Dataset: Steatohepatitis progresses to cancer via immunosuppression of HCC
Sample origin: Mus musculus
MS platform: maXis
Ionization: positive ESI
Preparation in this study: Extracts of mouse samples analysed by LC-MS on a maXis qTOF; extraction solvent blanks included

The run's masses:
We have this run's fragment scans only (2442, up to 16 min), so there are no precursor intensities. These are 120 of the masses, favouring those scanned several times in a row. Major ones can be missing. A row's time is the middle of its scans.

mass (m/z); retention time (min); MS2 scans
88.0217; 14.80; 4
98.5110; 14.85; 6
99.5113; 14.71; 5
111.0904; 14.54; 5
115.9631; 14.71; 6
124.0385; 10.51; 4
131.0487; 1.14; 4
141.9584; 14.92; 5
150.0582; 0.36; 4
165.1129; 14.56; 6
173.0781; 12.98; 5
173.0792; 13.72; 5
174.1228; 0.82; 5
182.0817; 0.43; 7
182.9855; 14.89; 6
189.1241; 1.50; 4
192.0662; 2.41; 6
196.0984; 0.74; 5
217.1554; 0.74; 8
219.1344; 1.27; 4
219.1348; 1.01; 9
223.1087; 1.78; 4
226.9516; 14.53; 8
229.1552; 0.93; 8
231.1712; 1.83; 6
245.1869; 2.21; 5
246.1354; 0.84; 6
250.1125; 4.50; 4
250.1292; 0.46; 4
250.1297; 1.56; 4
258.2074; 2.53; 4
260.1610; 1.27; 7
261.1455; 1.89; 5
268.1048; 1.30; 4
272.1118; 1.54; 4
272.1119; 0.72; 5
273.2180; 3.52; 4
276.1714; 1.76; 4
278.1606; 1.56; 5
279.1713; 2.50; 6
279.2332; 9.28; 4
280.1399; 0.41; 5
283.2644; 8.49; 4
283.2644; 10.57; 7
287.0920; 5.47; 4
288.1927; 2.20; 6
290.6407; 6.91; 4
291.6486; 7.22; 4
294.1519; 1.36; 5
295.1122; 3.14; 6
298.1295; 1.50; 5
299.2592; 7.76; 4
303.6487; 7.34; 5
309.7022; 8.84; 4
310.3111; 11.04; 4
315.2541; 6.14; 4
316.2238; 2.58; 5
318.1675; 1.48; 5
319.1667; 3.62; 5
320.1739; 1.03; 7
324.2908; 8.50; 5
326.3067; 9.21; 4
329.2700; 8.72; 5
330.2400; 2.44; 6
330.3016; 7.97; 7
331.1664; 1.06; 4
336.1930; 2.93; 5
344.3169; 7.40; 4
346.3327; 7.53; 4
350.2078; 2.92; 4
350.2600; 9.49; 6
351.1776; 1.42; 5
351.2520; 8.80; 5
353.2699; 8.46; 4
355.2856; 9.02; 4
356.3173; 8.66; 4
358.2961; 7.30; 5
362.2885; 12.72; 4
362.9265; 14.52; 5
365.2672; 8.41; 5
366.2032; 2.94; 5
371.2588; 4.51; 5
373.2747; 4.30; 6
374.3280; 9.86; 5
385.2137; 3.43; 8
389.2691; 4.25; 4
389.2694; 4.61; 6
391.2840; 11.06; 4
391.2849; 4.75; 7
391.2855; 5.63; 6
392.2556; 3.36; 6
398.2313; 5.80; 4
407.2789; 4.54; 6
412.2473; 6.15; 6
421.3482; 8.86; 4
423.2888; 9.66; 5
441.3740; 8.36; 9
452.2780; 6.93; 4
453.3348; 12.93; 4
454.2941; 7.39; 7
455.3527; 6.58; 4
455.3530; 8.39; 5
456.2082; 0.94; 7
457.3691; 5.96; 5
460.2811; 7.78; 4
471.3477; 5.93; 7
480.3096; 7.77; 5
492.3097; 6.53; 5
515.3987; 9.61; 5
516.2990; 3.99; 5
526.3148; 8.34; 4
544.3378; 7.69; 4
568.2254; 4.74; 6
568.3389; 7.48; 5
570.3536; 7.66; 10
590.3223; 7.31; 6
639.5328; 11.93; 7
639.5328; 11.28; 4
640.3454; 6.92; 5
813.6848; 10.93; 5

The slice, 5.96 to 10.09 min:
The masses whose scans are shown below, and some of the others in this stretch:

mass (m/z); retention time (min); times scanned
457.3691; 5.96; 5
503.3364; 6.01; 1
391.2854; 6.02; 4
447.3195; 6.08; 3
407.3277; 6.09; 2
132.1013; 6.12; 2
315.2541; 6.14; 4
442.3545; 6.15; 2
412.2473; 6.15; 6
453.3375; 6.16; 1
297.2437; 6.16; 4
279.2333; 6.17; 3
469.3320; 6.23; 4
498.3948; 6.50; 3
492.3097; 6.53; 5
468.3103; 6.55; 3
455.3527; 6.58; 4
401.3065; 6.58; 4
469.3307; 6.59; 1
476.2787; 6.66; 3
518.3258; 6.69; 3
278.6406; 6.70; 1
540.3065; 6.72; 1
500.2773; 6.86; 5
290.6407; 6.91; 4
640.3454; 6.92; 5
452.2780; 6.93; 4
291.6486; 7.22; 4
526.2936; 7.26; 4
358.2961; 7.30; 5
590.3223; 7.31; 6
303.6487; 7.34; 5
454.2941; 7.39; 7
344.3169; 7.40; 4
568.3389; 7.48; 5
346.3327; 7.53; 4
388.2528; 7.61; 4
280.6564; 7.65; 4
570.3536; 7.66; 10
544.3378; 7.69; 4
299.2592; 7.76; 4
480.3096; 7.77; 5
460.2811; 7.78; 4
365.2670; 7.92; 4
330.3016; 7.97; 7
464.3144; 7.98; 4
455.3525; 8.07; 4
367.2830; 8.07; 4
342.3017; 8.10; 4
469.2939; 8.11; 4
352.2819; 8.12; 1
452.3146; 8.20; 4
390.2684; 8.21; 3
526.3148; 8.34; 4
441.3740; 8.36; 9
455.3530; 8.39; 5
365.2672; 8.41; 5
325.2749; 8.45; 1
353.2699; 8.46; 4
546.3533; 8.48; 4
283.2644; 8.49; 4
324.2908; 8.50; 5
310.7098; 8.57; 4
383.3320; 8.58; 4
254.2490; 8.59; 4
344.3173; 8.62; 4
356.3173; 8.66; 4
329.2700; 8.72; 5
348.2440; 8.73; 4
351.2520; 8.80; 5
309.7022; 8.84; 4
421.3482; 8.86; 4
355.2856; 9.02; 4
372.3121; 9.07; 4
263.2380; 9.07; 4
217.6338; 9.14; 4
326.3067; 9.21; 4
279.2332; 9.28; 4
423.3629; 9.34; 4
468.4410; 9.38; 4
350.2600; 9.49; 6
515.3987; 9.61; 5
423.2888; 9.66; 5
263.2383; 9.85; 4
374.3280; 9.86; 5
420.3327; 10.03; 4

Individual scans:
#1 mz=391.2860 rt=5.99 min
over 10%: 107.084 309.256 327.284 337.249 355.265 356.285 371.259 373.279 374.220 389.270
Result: Composition C24H39O4+; not identified further.

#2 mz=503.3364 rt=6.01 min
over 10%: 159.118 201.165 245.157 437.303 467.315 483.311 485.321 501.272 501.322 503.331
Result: Best ion formula, uncertain: C30H47O6+.

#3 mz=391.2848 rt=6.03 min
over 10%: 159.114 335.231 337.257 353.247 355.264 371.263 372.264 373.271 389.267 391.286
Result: Formula candidates: C24H39O4+, score 0.93. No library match.

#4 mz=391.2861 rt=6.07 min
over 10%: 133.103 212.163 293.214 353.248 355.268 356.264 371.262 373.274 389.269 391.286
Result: Precursor loses H2O to 373.274. Formula: undetermined. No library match.

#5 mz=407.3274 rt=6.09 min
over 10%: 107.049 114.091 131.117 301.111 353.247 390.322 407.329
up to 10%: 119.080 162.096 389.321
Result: Formula candidates: C24H43N2O3+, score 0.86. If right, neutral C24H42N2O3, [M+H]+. Under C24H43N2O3+: peaks explained: 131.117 C6H15N2O+, 119.080 C4H11N2O2+, 114.091 C6H12NO+, 107.049 C7H7O+. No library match.

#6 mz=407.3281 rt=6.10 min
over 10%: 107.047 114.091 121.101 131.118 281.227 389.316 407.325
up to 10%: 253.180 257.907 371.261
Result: Best ion formula, uncertain: C24H43N2O3+.

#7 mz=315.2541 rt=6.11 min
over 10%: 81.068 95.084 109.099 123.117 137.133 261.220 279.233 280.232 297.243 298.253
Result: Best ion formula, uncertain: C18H35O4+. A better scan would help confirm this.

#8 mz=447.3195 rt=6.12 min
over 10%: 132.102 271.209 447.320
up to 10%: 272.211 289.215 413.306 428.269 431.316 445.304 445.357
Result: By mass alone: 132.102 C6H14NO2+. Formula: undetermined. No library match.

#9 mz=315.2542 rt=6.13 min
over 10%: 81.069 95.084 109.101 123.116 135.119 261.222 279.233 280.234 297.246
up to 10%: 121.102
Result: Composition C18H35O4+; not identified further. A better scan would help confirm this.
Annotated peaks: m/z 95.084 C7H11+; m/z 109.101 C8H13+; m/z 121.102 C9H13+; m/z 123.116 C9H15+ (C9H20O4 lost); m/z 261.222 C18H29O+ (3 H2O lost); m/z 279.233 C18H31O2+ (2 H2O lost)

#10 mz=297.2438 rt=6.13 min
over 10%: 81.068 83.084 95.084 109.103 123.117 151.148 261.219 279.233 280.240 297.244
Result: Precursor loses H2O to 279.233. Formula candidates: C18H33O3+, score 0.92. If right, neutral C18H32O3, [M+H]+. Under C18H33O3+: assigned ions: 279.233 C18H31O2+, 151.148 C11H19+, 123.117 C9H15+. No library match.

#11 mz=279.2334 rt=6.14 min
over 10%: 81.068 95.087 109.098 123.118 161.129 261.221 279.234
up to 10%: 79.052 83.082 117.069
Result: Precursor loses H2O to 261.221. Formula: undetermined. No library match.

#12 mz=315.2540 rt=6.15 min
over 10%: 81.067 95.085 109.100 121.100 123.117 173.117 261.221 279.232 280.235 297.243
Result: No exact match. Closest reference: FA 18:2;O ([M+H]+ 297.2424), shifted by +18.0106 (+H2O). Ion formula C18H35O4+. The link is tentative.
Annotated peaks: m/z 95.085 C7H11+; m/z 121.100 C9H13+; m/z 123.117 C9H15+ (C9H20O4 lost); m/z 261.221 C18H29O+ (3 H2O lost); m/z 279.232 C18H31O2+ (2 H2O lost); m/z 297.243 C18H33O3+ (H2O lost)

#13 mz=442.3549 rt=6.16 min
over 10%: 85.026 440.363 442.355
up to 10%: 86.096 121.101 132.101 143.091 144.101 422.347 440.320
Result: Best ion formula, uncertain: C25H48NO5+. A better scan would help confirm this.

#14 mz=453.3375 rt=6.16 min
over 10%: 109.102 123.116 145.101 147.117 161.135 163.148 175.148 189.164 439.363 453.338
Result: Composition C30H45O3+; not identified further.

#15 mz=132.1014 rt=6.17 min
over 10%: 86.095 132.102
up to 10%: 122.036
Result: Best ion formula, uncertain: C6H14NO2+. A better scan would help confirm this.

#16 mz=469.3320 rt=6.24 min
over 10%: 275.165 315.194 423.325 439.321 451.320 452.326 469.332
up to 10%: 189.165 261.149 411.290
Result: Composition C30H45O4+; not identified further.
Annotated peaks: m/z 261.149 C16H21O3+; m/z 275.165 C17H23O3+ (C13H22O lost); m/z 315.194 C20H27O3+ (C10H18O lost); m/z 411.290 C27H39O3+ (C3H6O lost); m/z 423.325 C29H43O2+ (CH2O2 lost); m/z 439.321 C29H43O3+ (CH2O lost); m/z 451.320 C30H43O3+ (H2O lost); m/z 469.332 C30H45O4+ precursor

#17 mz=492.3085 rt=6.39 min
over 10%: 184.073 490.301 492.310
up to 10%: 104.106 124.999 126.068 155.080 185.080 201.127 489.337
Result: lysophosphatidylcholine; LPC 16:2; C24H46NO7P; [M+H]+.
Annotated peaks: m/z 104.106 C5H14NO+; m/z 124.999 C2H6O4P+; m/z 184.073 C5H15NO4P+; m/z 185.080 C9H13O4+; m/z 492.310 C24H47NO7P+ precursor

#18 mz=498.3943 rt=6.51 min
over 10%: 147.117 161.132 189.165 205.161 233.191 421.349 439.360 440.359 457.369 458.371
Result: Composition C32H52NO3+; not identified further. Another ion of the same compound would help confirm this.
Annotated peaks: m/z 147.117 C11H15+; m/z 161.132 C12H17+; m/z 233.191 C16H25O+; m/z 457.369 C30H49O3+ (C2H3N lost)

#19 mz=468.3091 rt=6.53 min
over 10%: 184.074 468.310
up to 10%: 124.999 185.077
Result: Composition C22H47NO7P+; not identified further.
Annotated peaks: m/z 184.074 C5H15NO4P+; m/z 468.310 C22H47NO7P+ precursor

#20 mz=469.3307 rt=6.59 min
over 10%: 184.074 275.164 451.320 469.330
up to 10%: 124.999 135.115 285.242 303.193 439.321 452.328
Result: The ion is best explained as C30H45O4+.
Annotated peaks: m/z 275.164 C17H23O3+ (C13H22O lost); m/z 285.242 C17H33O3+ (C13H12O lost); m/z 303.193 C19H27O3+ (C11H18O lost); m/z 439.321 C29H43O3+ (CH2O lost); m/z 451.320 C30H43O3+ (H2O lost); m/z 469.330 C30H45O4+ precursor

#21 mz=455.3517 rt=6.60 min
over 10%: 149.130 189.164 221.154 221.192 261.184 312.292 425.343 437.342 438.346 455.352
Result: Composition C30H47O3+; not identified further.
Annotated peaks: m/z 189.164 C14H21+; m/z 221.154 C14H21O2+; m/z 261.184 C17H25O2+ (C13H22O lost); m/z 437.342 C30H45O2+ (H2O lost); m/z 455.352 C30H47O3+ precursor
Structure candidates for C30H46O3 [M+H]+, most likely first: Ganoderic Acid Y, CC(=CCCC(C)C1CCC2(C)C3=CCC4C(C)(CCC(O)C4(C)C)C3=CCC12C)C(=O)O: 10%; 3-Hydroxy-11-ursen-28,13-olide, CC1CCC23CCC4(C)C5(C)CCC6C(C)(C)C(O)CCC6(C)C5C=CC4(OC2=O)C3C1C: 8%; Ananosic acid A, CC(=CCCC(C)C1=C2C(C)CC3C(=CCC4C(C)(C)C(O)CCC34C)C2(C)CC1)C(=O)O: 5%; other: 77%

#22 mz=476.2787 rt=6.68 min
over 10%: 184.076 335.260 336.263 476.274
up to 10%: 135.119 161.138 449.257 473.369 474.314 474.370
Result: Composition C23H43NO7P+; not identified further.
Annotated peaks: m/z 184.076 C12H10NO+; m/z 476.274 C23H43NO7P+ precursor

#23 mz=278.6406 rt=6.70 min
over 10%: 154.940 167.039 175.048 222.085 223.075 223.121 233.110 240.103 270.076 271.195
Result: Formula: undetermined. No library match.

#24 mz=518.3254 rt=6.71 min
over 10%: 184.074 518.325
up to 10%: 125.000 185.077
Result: Probably LPC 18:3, C26H48NO7P, as [M+H]+.
Annotated peaks: m/z 125.000 C2H6O4P+; m/z 184.074 C5H15NO4P+; m/z 518.325 C26H49NO7P+ precursor

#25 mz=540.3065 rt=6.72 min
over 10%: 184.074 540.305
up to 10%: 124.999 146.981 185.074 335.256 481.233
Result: Appears at about the same time as scan 24, and the two masses fit one molecule, C26H48NO7P, as [M+H]+ there and [M+Na]+ here. So this ion is probably C26H48NNaO7P+.
Annotated peaks: m/z 146.981 C2H5NaO4P+; m/z 335.256 C19H36NaO3+; m/z 540.305 C26H48NNaO7P+ precursor

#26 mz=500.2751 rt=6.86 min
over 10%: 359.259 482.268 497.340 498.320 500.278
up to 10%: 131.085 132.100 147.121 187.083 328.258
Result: Best ion formula, uncertain: C25H43NO7P+. A better scan would help confirm this.

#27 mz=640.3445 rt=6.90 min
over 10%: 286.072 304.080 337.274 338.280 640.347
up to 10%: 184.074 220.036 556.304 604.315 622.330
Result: C29H55NO12P+; most likely C29H54NO12P as [M+H]+. No structure assigned. Likely class: Glycerophospholipids.
Annotated peaks: m/z 184.074 C5H15NO4P+; m/z 220.036 C7H11NO5P+; m/z 286.072 C15H12NO5+; m/z 337.274 C21H37O3+; m/z 556.304 C28H47NO8P+; m/z 640.347 C29H55NO12P+ precursor
Structure candidates for C29H54NO12P [M+H]+, most likely first: CCCCCC=CCC=CCCCCCCCC(=O)OC(CO)COP(=O)(O)OCCNCC1(O)OCC(O)C(O)C1O: 19%; CCCCCC=CCC=CCCCCCCCC(=O)OCC(O)COP(=O)(O)OCCNCC1(O)OCC(O)C(O)C1O: 18%; other: 63%

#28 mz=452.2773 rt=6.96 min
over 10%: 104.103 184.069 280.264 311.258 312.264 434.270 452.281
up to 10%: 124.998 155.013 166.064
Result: Level 4: C21H43NO7P+.
Annotated peaks: m/z 166.064 C12H8N+; m/z 280.264 C18H34NO+ (C3H9O6P lost); m/z 311.258 C19H35O3+ (C2H8NO4P lost); m/z 452.281 C21H43NO7P+ precursor

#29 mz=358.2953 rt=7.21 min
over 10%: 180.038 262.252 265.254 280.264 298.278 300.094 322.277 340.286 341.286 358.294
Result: Composition C20H40NO4+; not identified further.
Annotated peaks: m/z 262.252 C18H32N+; m/z 280.264 C18H34NO+ (C2H6O3 lost); m/z 340.286 C20H38NO3+ (H2O lost)

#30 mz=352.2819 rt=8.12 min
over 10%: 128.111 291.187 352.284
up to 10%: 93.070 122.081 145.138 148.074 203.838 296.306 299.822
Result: By mass alone: 122.081 C4H12NO3+, 93.070 C7H9+. Formula: undetermined. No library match.

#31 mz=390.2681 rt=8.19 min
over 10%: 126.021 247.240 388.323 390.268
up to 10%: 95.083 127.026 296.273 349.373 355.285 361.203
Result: Tentatively the lipid FA 18:1 amide of taurine (C20H39NO4S, [M+H]+).
Annotated peaks: m/z 126.021 C2H8NO3S+; m/z 390.268 C20H40NO4S+ precursor

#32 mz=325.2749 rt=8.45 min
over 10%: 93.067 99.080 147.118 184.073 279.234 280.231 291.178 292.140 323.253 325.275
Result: Composition C20H37O3+; not identified further. A better scan would help confirm this.

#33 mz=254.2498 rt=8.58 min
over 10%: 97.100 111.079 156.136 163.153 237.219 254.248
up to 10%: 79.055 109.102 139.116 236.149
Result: Composition C16H32NO+; not identified further. A better scan would help confirm this.

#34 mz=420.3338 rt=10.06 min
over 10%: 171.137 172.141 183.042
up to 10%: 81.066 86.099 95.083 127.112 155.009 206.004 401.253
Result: Best ion formula, uncertain: C22H46NO6+.
Annotated peaks: m/z 127.112 C8H15O+; m/z 171.137 C10H19O2+
Structure candidates for C22H42O6 [M+NH4]+, most likely first: Triethylene glycol bis(2-ethylhexanoate), CCCCC(CC)C(=O)OCCOCCOCCOC(=O)C(CC)CCCC: 10%; other: 90%

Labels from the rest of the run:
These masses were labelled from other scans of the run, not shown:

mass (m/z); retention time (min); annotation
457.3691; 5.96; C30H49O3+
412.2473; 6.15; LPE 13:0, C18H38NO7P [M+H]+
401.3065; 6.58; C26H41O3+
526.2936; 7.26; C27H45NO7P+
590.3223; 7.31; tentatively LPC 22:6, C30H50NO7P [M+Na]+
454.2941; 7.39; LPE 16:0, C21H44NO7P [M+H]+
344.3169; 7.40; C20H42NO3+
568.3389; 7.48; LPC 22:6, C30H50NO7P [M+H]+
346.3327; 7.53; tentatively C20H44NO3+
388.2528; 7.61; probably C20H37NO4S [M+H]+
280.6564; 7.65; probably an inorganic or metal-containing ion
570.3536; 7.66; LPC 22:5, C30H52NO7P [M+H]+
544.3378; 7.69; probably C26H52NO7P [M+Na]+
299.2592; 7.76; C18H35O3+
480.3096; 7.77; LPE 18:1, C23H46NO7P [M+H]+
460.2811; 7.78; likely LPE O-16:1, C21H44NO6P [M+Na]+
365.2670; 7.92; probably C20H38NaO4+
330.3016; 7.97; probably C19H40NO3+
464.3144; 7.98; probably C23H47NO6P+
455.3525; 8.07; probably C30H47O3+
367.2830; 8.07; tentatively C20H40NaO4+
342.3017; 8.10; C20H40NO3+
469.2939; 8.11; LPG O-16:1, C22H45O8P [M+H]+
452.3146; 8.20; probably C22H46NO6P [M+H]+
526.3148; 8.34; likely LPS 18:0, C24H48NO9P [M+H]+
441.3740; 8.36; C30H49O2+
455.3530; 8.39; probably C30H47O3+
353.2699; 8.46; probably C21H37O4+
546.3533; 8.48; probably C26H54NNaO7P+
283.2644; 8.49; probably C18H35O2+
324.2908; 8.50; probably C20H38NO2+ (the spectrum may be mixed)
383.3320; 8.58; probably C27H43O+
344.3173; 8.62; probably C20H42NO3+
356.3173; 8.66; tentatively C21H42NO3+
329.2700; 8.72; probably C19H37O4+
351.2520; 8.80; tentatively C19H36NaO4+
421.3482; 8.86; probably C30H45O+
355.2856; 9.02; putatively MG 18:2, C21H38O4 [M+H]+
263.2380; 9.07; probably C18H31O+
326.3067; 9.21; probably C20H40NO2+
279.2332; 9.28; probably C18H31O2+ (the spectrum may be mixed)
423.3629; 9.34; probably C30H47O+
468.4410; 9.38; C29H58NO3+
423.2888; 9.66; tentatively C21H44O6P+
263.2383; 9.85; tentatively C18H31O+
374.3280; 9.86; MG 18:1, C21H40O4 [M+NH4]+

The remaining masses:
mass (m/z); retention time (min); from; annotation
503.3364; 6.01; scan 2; tentatively C30H47O6+
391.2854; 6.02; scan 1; probably C24H39O4+
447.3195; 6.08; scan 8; unknown
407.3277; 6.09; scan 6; tentatively C24H43N2O3+
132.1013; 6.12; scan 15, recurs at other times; tentatively C6H14NO2+ (perhaps background, or a peak's tail)
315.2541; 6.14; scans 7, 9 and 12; tentatively C18H35O4+
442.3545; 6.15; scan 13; tentatively C25H48NO5+
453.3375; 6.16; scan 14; probably C30H45O3+
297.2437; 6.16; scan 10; unknown
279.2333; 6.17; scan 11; unknown
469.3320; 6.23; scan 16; C30H45O4+
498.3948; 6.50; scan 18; probably C32H52NO3+
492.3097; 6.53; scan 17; LPC 16:2, C24H46NO7P [M+H]+
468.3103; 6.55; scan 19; C22H47NO7P+
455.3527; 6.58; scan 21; C30H47O3+
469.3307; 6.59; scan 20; C30H45O4+
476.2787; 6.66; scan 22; C23H43NO7P+
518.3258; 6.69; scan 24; likely LPC 18:3, C26H48NO7P [M+H]+
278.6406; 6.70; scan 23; unknown
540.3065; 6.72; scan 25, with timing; probably [M+Na]+ of the molecule that gives 518.3258 (likely LPC 18:3)
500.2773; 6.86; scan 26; tentatively C25H43NO7P+
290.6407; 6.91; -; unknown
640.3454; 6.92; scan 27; probably C29H54NO12P [M+H]+
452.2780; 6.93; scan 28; C21H43NO7P+
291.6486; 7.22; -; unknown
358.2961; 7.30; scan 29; C20H40NO4+
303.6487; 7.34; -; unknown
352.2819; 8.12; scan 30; unknown
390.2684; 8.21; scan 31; tentatively FA 18:1 amide of taurine, C20H39NO4S [M+H]+
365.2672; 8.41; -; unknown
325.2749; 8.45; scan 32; probably C20H37O3+
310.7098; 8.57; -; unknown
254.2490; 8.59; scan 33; probably C16H32NO+
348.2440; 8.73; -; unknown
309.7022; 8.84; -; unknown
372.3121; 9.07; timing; probably [M+NH4]+ of the molecule that gives 355.2856 (putatively MG 18:2)
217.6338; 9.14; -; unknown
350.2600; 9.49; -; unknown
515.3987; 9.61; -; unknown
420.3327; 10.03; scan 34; tentatively C22H46NO6+

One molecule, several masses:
- At 6.69 min, 2 masses probably come from one molecule, likely LPC 18:3 (C26H48NO7P): 518.3258 [M+H]+ and 540.3065 [M+Na]+.
- At 9.02 min, 2 masses probably come from one molecule, putatively MG 18:2 (C21H38O4): 355.2856 [M+H]+ and 372.3121 [M+NH4]+.